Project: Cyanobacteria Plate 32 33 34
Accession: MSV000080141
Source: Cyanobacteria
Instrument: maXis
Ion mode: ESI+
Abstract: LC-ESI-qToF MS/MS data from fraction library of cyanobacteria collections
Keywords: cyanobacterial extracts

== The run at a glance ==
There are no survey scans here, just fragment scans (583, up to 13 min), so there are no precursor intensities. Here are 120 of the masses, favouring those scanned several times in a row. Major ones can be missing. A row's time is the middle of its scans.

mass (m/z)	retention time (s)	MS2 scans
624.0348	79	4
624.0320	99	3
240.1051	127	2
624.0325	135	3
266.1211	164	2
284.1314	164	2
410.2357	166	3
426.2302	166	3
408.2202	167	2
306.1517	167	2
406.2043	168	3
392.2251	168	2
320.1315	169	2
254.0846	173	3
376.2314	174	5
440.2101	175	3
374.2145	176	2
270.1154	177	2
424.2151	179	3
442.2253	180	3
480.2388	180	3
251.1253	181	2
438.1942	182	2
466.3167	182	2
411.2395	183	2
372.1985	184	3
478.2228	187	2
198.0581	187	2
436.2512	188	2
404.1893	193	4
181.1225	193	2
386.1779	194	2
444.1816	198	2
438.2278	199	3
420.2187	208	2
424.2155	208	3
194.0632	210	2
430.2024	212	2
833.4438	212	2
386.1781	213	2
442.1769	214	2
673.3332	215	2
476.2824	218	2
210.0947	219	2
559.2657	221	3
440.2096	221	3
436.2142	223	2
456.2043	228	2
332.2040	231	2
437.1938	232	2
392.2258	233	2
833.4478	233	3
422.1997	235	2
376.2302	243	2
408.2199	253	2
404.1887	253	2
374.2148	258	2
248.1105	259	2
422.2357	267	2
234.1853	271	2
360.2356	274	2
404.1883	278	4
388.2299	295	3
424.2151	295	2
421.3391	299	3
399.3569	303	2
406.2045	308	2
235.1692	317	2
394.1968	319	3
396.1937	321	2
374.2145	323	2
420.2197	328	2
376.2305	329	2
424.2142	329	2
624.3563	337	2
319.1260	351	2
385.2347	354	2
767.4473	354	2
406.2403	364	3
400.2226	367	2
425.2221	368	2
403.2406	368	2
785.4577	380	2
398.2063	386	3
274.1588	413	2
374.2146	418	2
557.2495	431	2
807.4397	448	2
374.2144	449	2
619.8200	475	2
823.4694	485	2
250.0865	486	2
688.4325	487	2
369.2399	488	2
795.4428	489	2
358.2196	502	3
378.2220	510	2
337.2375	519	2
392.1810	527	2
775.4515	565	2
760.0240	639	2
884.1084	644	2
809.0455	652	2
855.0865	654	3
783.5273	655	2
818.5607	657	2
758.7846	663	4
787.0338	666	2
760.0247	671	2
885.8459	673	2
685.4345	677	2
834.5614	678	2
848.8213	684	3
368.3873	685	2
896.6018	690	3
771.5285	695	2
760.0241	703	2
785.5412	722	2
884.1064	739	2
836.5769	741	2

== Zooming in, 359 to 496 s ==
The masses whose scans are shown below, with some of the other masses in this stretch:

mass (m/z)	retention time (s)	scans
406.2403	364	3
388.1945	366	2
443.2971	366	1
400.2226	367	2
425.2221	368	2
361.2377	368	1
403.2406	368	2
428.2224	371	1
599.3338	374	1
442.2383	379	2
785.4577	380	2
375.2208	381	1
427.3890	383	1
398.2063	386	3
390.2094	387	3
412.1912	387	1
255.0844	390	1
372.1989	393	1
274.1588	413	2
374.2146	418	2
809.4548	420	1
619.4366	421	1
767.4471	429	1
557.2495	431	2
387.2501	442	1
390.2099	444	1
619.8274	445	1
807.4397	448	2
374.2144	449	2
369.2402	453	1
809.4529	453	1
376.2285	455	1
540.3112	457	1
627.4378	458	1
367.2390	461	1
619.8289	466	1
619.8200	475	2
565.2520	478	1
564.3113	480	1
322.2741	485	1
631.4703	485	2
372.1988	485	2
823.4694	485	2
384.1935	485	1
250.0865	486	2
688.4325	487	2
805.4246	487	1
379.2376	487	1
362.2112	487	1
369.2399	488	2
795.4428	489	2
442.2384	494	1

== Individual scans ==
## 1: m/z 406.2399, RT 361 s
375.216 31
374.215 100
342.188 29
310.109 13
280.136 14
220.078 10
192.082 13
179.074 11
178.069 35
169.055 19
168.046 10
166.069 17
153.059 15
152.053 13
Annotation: Tentative composition C23H36NO3S+.
Peak assignments: 153.059 C5H13O3S+; 169.055 C8H11NOS+•; 178.069 C10H12NS+; 220.078 C12H14NOS+; 280.136 C15H22NO2S+; 342.188 C21H28NOS+; 374.215 C22H32NO2S+ (CH4O lost)

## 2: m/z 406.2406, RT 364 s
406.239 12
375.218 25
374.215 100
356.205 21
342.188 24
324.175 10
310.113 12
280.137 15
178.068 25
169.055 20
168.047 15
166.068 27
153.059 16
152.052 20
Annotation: Tentative composition C23H36NO3S+.
Peak assignments: 168.047 C8H10NOS+; 169.055 C8H11NOS+•; 178.068 C10H12NS+; 280.137 C15H22NO2S+; 324.175 C18H28O3S+•; 342.188 C21H28NOS+; 356.205 C22H30NOS+; 374.215 C22H32NO2S+ (CH4O lost); 406.239 C23H36NO3S+ (precursor)

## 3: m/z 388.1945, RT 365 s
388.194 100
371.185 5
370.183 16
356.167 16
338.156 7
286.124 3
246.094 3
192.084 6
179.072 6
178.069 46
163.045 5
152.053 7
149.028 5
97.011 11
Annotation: Tentative composition C22H30NO3S+.
Peak assignments: 97.011 C5H5S+; 163.045 C9H9NS+•; 178.069 C10H12NS+; 192.084 C11H14NS+; 246.094 C14H16NOS+; 286.124 C17H20NOS+; 338.156 C21H24NOS+; 356.167 C21H26NO2S+ (CH4O lost); 370.183 C22H28NO2S+ (H2O lost); 388.194 C22H30NO3S+ (precursor)

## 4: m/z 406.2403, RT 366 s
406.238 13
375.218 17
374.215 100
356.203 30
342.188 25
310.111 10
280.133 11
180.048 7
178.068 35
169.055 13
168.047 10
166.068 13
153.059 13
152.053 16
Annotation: Tentative composition C23H36NO3S+.
Peak assignments: 168.047 C8H10NOS+; 169.055 C8H11NOS+•; 178.068 C10H12NS+; 180.048 C9H10NOS+; 342.188 C21H28NOS+; 356.203 C22H30NOS+; 374.215 C22H32NO2S+ (CH4O lost); 406.238 C23H36NO3S+ (precursor)

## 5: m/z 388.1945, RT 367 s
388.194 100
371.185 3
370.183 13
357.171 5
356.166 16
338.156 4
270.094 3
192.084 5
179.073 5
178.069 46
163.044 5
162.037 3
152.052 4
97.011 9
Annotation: Tentative composition C22H30NO3S+.
Peak assignments: 97.011 C5H5S+; 162.037 C9H8NS+; 163.044 C9H9NS+•; 178.069 C10H12NS+; 192.084 C11H14NS+; 270.094 C16H16NOS+; 338.156 C21H24NOS+; 356.166 C21H26NO2S+ (CH4O lost); 370.183 C22H28NO2S+ (H2O lost); 388.194 C22H30NO3S+ (precursor)

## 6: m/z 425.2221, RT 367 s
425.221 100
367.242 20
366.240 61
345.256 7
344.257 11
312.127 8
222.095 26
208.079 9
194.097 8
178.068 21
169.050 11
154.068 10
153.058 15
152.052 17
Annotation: Precursor loses HPO3 to 345.256. Formula: undetermined. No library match.

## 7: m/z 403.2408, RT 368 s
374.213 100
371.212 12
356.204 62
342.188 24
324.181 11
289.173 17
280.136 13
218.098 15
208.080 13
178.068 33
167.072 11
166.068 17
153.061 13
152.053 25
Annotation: Precursor loses CH4O to 371.212. Ranked ion formulas (unconfirmed): C23H35N2O2S+, score 0.13. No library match.

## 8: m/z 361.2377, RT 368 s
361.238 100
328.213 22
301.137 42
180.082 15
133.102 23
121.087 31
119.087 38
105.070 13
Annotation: Tentative composition C20H34NaO4+. A better scan would help confirm this.

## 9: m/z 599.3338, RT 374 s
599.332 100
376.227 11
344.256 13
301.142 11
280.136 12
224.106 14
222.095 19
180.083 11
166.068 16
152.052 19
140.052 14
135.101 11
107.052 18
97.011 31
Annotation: Small ions: 135.101 C6H15O3+. Formula: undetermined. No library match.

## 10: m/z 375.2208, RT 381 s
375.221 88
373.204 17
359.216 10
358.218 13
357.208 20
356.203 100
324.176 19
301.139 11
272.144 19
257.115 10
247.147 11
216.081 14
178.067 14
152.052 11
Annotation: Formula: undetermined. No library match.

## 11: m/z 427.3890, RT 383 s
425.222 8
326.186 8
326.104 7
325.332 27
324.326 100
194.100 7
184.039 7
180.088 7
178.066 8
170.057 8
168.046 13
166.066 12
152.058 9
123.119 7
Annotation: Tentatively carboxymethyl-dimethyl-[3-(octadecanoylamino)propyl]azanium, CCCCCCCCCCCCCCCCCC(=O)NCCC[N+](C)(C)CC(=O)[O-] or a related isomer (C25H50N2O3, [M+H]+). A better scan would help confirm this.
Peak assignments: 324.326 C21H42NO+

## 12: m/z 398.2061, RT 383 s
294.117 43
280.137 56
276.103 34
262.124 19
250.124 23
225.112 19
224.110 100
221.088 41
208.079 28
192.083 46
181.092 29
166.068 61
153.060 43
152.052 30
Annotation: Formula: undetermined. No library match.

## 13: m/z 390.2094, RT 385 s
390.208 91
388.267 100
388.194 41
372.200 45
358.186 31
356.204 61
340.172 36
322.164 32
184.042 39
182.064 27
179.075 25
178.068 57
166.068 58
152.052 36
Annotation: Precursor loses H2O to 372.200. Formula: undetermined. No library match.

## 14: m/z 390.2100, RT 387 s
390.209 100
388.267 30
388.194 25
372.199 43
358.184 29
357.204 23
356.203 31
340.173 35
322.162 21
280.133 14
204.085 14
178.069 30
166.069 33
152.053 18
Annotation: Precursor loses H2O to 372.199, CH4O to 358.184. Ranked ion formulas (unconfirmed): C22H32NO3S+, score 0.77. The first would be C22H31NO3S as [M+H]+. If C22H32NO3S+: fragments: 372.199 C22H30NO2S+, 358.184 C21H28NO2S+, 340.173 C21H26NOS+, 322.162 C21H24NS+, 204.085 C12H14NS+, 178.069 C10H12NS+. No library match.

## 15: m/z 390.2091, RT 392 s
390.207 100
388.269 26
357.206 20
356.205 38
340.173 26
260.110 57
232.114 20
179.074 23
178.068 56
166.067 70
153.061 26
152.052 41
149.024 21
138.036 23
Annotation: Tentative composition C22H32NO3S+.
Peak assignments: 138.036 C7H8NS+; 149.024 C8H5O3+; 153.061 C8H11NS+•; 178.068 C10H12NS+; 179.074 C7H15O3S+; 232.114 C14H18NS+; 260.110 C15H18NOS+; 340.173 C21H26NOS+; 390.207 C22H32NO3S+ (precursor)
Chance of each structure for C22H31NO3S [M+H]+: CC(=Cc1csc(C)n1)C1CC=CCCCCCCC(=O)CCCC(=O)O1 (14%); CC(=Cc1csc(C)n1)C1CC2OC2CC=CCCCCCCCC(=O)O1 (5%); CC(=Cc1csc(C)n1)C1CCC(=O)CCCCCCC=CCCOC1=O (5%); other (76%)

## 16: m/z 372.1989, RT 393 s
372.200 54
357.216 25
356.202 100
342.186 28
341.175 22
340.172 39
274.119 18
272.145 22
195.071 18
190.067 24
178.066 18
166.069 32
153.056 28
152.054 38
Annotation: Precursor loses CH2O to 342.186, CH4O to 340.172. Ranked ion formulas (unconfirmed): C22H30NO2S+, score 0.19. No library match.

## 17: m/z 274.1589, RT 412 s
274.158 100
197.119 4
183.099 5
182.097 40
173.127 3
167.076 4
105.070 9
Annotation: Ion C20H20N+, likely [M+H]+ of C20H19N; structure open. Likely class: Benzene and substituted derivatives.
Peak assignments: 105.070 C8H9+; 182.097 C13H12N+ (C7H8 lost); 274.158 C20H20N+ (precursor)

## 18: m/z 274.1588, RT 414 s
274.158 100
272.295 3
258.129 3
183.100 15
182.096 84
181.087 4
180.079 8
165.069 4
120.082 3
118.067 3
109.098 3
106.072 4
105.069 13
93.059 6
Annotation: Ion C20H20N+, likely [M+H]+ of C20H19N; structure open. Likely class: Benzene and substituted derivatives. A better scan would help confirm this.
Peak assignments: 105.069 C8H9+; 165.069 C13H9+; 182.096 C13H12N+ (C7H8 lost); 274.158 C20H20N+ (precursor)

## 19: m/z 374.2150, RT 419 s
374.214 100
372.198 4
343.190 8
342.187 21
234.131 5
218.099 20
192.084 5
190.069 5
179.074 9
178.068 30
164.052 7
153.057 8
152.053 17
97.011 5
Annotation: Precursor loses CH4O to 342.187. Ranked ion formulas (unconfirmed): C22H32NO2S+, score 0.34. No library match.

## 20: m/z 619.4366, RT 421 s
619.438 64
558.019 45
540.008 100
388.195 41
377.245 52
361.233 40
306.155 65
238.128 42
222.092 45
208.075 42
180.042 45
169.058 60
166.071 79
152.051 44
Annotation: Tentative composition C31H64NaO10+. This ion alone may not settle the call. Some main peaks are unassigned, so the spectrum may be mixed.

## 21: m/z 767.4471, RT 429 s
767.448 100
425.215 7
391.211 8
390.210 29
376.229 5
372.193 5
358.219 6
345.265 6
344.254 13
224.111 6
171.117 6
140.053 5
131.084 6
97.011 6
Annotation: Small ions: 171.117 C13H15+. Formula: undetermined. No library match.

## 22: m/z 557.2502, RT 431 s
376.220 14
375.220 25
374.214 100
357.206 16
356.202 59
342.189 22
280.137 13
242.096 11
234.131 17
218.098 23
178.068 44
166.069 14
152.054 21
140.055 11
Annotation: Formula: undetermined. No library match.

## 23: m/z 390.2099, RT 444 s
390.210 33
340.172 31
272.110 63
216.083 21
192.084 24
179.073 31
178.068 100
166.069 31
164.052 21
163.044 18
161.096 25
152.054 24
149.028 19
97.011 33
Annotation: Tentative composition C22H32NO3S+.
Peak assignments: 97.011 C5H5S+; 161.096 C11H13O+; 163.044 C9H9NS+•; 178.068 C10H12NS+; 192.084 C11H14NS+; 216.083 C13H14NS+; 272.110 C16H18NOS+; 340.172 C21H26NOS+; 390.210 C22H32NO3S+ (precursor)

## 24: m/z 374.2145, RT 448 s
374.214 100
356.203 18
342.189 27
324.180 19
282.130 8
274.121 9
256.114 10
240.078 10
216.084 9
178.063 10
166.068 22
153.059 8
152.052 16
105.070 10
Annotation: Tentative composition C25H28NO2+. May be an in-source fragment.

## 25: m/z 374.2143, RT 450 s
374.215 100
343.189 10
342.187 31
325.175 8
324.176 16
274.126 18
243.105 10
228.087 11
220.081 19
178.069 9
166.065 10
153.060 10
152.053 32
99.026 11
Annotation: Precursor loses CH4O to 342.187. Formula: undetermined. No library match.

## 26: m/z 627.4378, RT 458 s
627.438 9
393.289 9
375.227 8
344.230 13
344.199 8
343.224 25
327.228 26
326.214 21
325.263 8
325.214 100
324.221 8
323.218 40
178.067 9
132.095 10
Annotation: Composition C40H60NaO4+; not identified further. A better scan would help confirm this.
Peak assignments: 323.218 C17H32NaO4+; 325.214 C20H30NaO2+; 327.228 C20H32NaO2+; 344.230 C20H33NaO3+•; 375.227 C24H32NaO2+; 627.438 C40H60NaO4+ (precursor)

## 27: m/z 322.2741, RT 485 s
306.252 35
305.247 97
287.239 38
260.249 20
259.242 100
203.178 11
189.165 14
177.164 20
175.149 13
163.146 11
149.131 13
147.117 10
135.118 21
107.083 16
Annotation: Composition C20H36NO2+; not identified further.
Peak assignments: 135.118 C10H15+; 147.117 C11H15+; 175.149 C13H19+; 177.164 C13H21+; 189.165 C14H21+; 203.178 C15H23+; 259.242 C19H31+ (CH5NO2 lost); 260.249 C19H32+•; 287.239 C20H31O+ (H2O + NH3 lost); 305.247 C20H33O2+ (NH3 lost)

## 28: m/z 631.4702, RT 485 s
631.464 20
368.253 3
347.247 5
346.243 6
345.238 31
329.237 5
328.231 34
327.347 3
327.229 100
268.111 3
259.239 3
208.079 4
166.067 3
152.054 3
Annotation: Tentative composition C40H64NaO4+.
Peak assignments: 327.229 C20H32NaO2+; 345.238 C20H34NaO3+; 631.464 C40H64NaO4+ (precursor)

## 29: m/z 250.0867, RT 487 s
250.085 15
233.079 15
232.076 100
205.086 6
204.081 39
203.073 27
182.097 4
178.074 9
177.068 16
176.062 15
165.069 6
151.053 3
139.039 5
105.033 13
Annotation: [M+H]+ of C16H11NO2. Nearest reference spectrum 2-Cyano-3,3-diphenylacrylic acid, N#CC(C(=O)O)=C(c1ccccc1)c1ccccc1; the fit is partial, so an isomer is as likely.
Peak assignments: 105.033 C7H5O+; 176.062 C14H8+•; 203.073 C15H9N+•; 204.081 C15H10N+ (CH2O2 lost); 232.076 C16H10NO+ (H2O lost); 250.085 C16H12NO2+ (precursor)

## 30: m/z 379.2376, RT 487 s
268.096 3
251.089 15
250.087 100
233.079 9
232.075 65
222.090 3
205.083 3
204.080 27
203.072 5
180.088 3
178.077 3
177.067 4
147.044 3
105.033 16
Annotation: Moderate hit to Octocrylene, CCCCC(CC)COC(=O)C(C#N)=C(c1ccccc1)c1ccccc1; C24H27NO2 as [M+NH4]+. The formula is firmer than the structure. Belongs to Benzene and substituted derivatives.
Peak assignments: 105.033 C7H5O+; 177.067 C9H9N2O2+; 204.080 C15H10N+; 222.090 C15H12NO+; 250.087 C16H12NO2+

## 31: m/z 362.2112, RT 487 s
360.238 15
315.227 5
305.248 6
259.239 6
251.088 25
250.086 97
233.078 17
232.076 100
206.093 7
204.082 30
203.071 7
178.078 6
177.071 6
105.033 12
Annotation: Appears at about the same time as scan 30, and the two masses fit one molecule, C24H27NO2, as [M+NH4]+ there and [M+H]+ here. C24H27NO2, seen as [M+H]+; assigned to Octocrylene, CCCCC(CC)COC(=O)C(C#N)=C(c1ccccc1)c1ccccc1. Likely class: Benzene and substituted derivatives.
Peak assignments: 105.033 C7H5O+; 204.082 C15H10N+ (piece *C(C#N)=C(c1ccccc1)c1ccccc1); 232.076 C16H10NO+ (piece *C(=O)C(C#N)=C(c1ccccc1)c1ccccc1); 250.086 C16H12NO2+ (piece *OC(=O)C(C#N)=C(c1ccccc1)c1ccccc1)
Chance of each structure for C24H27NO2 [M+H]+: Octocrylene, CCCCC(CC)COC(=O)C(C#N)=C(c1ccccc1)c1ccccc1 (90%); other (10%)

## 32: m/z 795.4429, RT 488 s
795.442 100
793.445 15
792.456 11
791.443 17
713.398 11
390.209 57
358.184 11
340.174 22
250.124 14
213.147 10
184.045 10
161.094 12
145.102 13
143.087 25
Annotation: Formula: undetermined. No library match.

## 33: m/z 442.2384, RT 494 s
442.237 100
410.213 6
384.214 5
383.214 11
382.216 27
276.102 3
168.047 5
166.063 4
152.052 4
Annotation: Precursor loses CH4O to 410.213, C2H4O2 to 382.216. Formula: undetermined. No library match.

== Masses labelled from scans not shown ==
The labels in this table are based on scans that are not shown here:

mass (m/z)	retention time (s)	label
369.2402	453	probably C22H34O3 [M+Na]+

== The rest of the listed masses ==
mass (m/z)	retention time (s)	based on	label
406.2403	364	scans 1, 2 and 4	tentatively C23H36NO3S+
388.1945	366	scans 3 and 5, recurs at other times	tentatively C22H30NO3S+ (perhaps background, or a peak's tail)
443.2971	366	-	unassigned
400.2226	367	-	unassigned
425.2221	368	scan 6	unassigned
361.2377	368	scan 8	tentatively C20H34NaO4+
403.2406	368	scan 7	unassigned
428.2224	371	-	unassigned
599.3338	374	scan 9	unassigned
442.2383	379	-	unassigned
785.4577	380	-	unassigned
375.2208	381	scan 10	unassigned
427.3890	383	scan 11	tentatively carboxymethyl-dimethyl-[3-(octadecanoylamino)propyl]azanium or an isomer, C25H50N2O3 [M+H]+, usually a lab contaminant
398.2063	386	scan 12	unassigned
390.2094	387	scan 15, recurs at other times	tentatively C22H32NO3S+ (perhaps background, or a peak's tail)
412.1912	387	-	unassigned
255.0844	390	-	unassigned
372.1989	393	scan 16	unassigned
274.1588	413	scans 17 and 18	probably C20H19N [M+H]+
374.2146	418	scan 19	unassigned
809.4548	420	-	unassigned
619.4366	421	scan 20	tentatively C31H64NaO10+ (the spectrum may be mixed)
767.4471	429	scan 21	unassigned
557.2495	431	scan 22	unassigned
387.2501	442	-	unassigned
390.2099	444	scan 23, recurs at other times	tentatively C22H32NO3S+ (perhaps background, or a peak's tail)
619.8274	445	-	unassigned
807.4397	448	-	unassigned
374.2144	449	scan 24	tentatively C25H28NO2+
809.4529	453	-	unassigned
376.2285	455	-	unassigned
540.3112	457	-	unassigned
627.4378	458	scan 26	probably C40H60NaO4+
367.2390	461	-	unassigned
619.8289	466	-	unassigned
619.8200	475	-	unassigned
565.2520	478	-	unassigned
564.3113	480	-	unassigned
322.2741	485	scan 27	C20H36NO2+
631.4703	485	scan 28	tentatively C40H64NaO4+
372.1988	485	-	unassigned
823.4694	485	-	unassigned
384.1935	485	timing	probably [M+Na]+ of the molecule that gives 362.2112 (Octocrylene), usually a lab contaminant
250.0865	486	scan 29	tentatively 2-Cyano-3,3-diphenylacrylic acid or an isomer, C16H11NO2 [M+H]+
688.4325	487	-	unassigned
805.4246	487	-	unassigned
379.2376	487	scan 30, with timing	probably [M+NH4]+ of the molecule that gives 362.2112 (Octocrylene), usually a lab contaminant
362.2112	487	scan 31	Octocrylene, C24H27NO2 [M+H]+, usually a lab contaminant
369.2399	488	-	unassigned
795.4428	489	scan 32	unassigned
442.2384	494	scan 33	unassigned

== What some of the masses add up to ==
- At 487 s, 3 masses probably come from one molecule, Octocrylene (C24H27NO2), usually a lab contaminant: 362.2112 [M+H]+, 384.1935 [M+Na]+ and 379.2376 [M+NH4]+.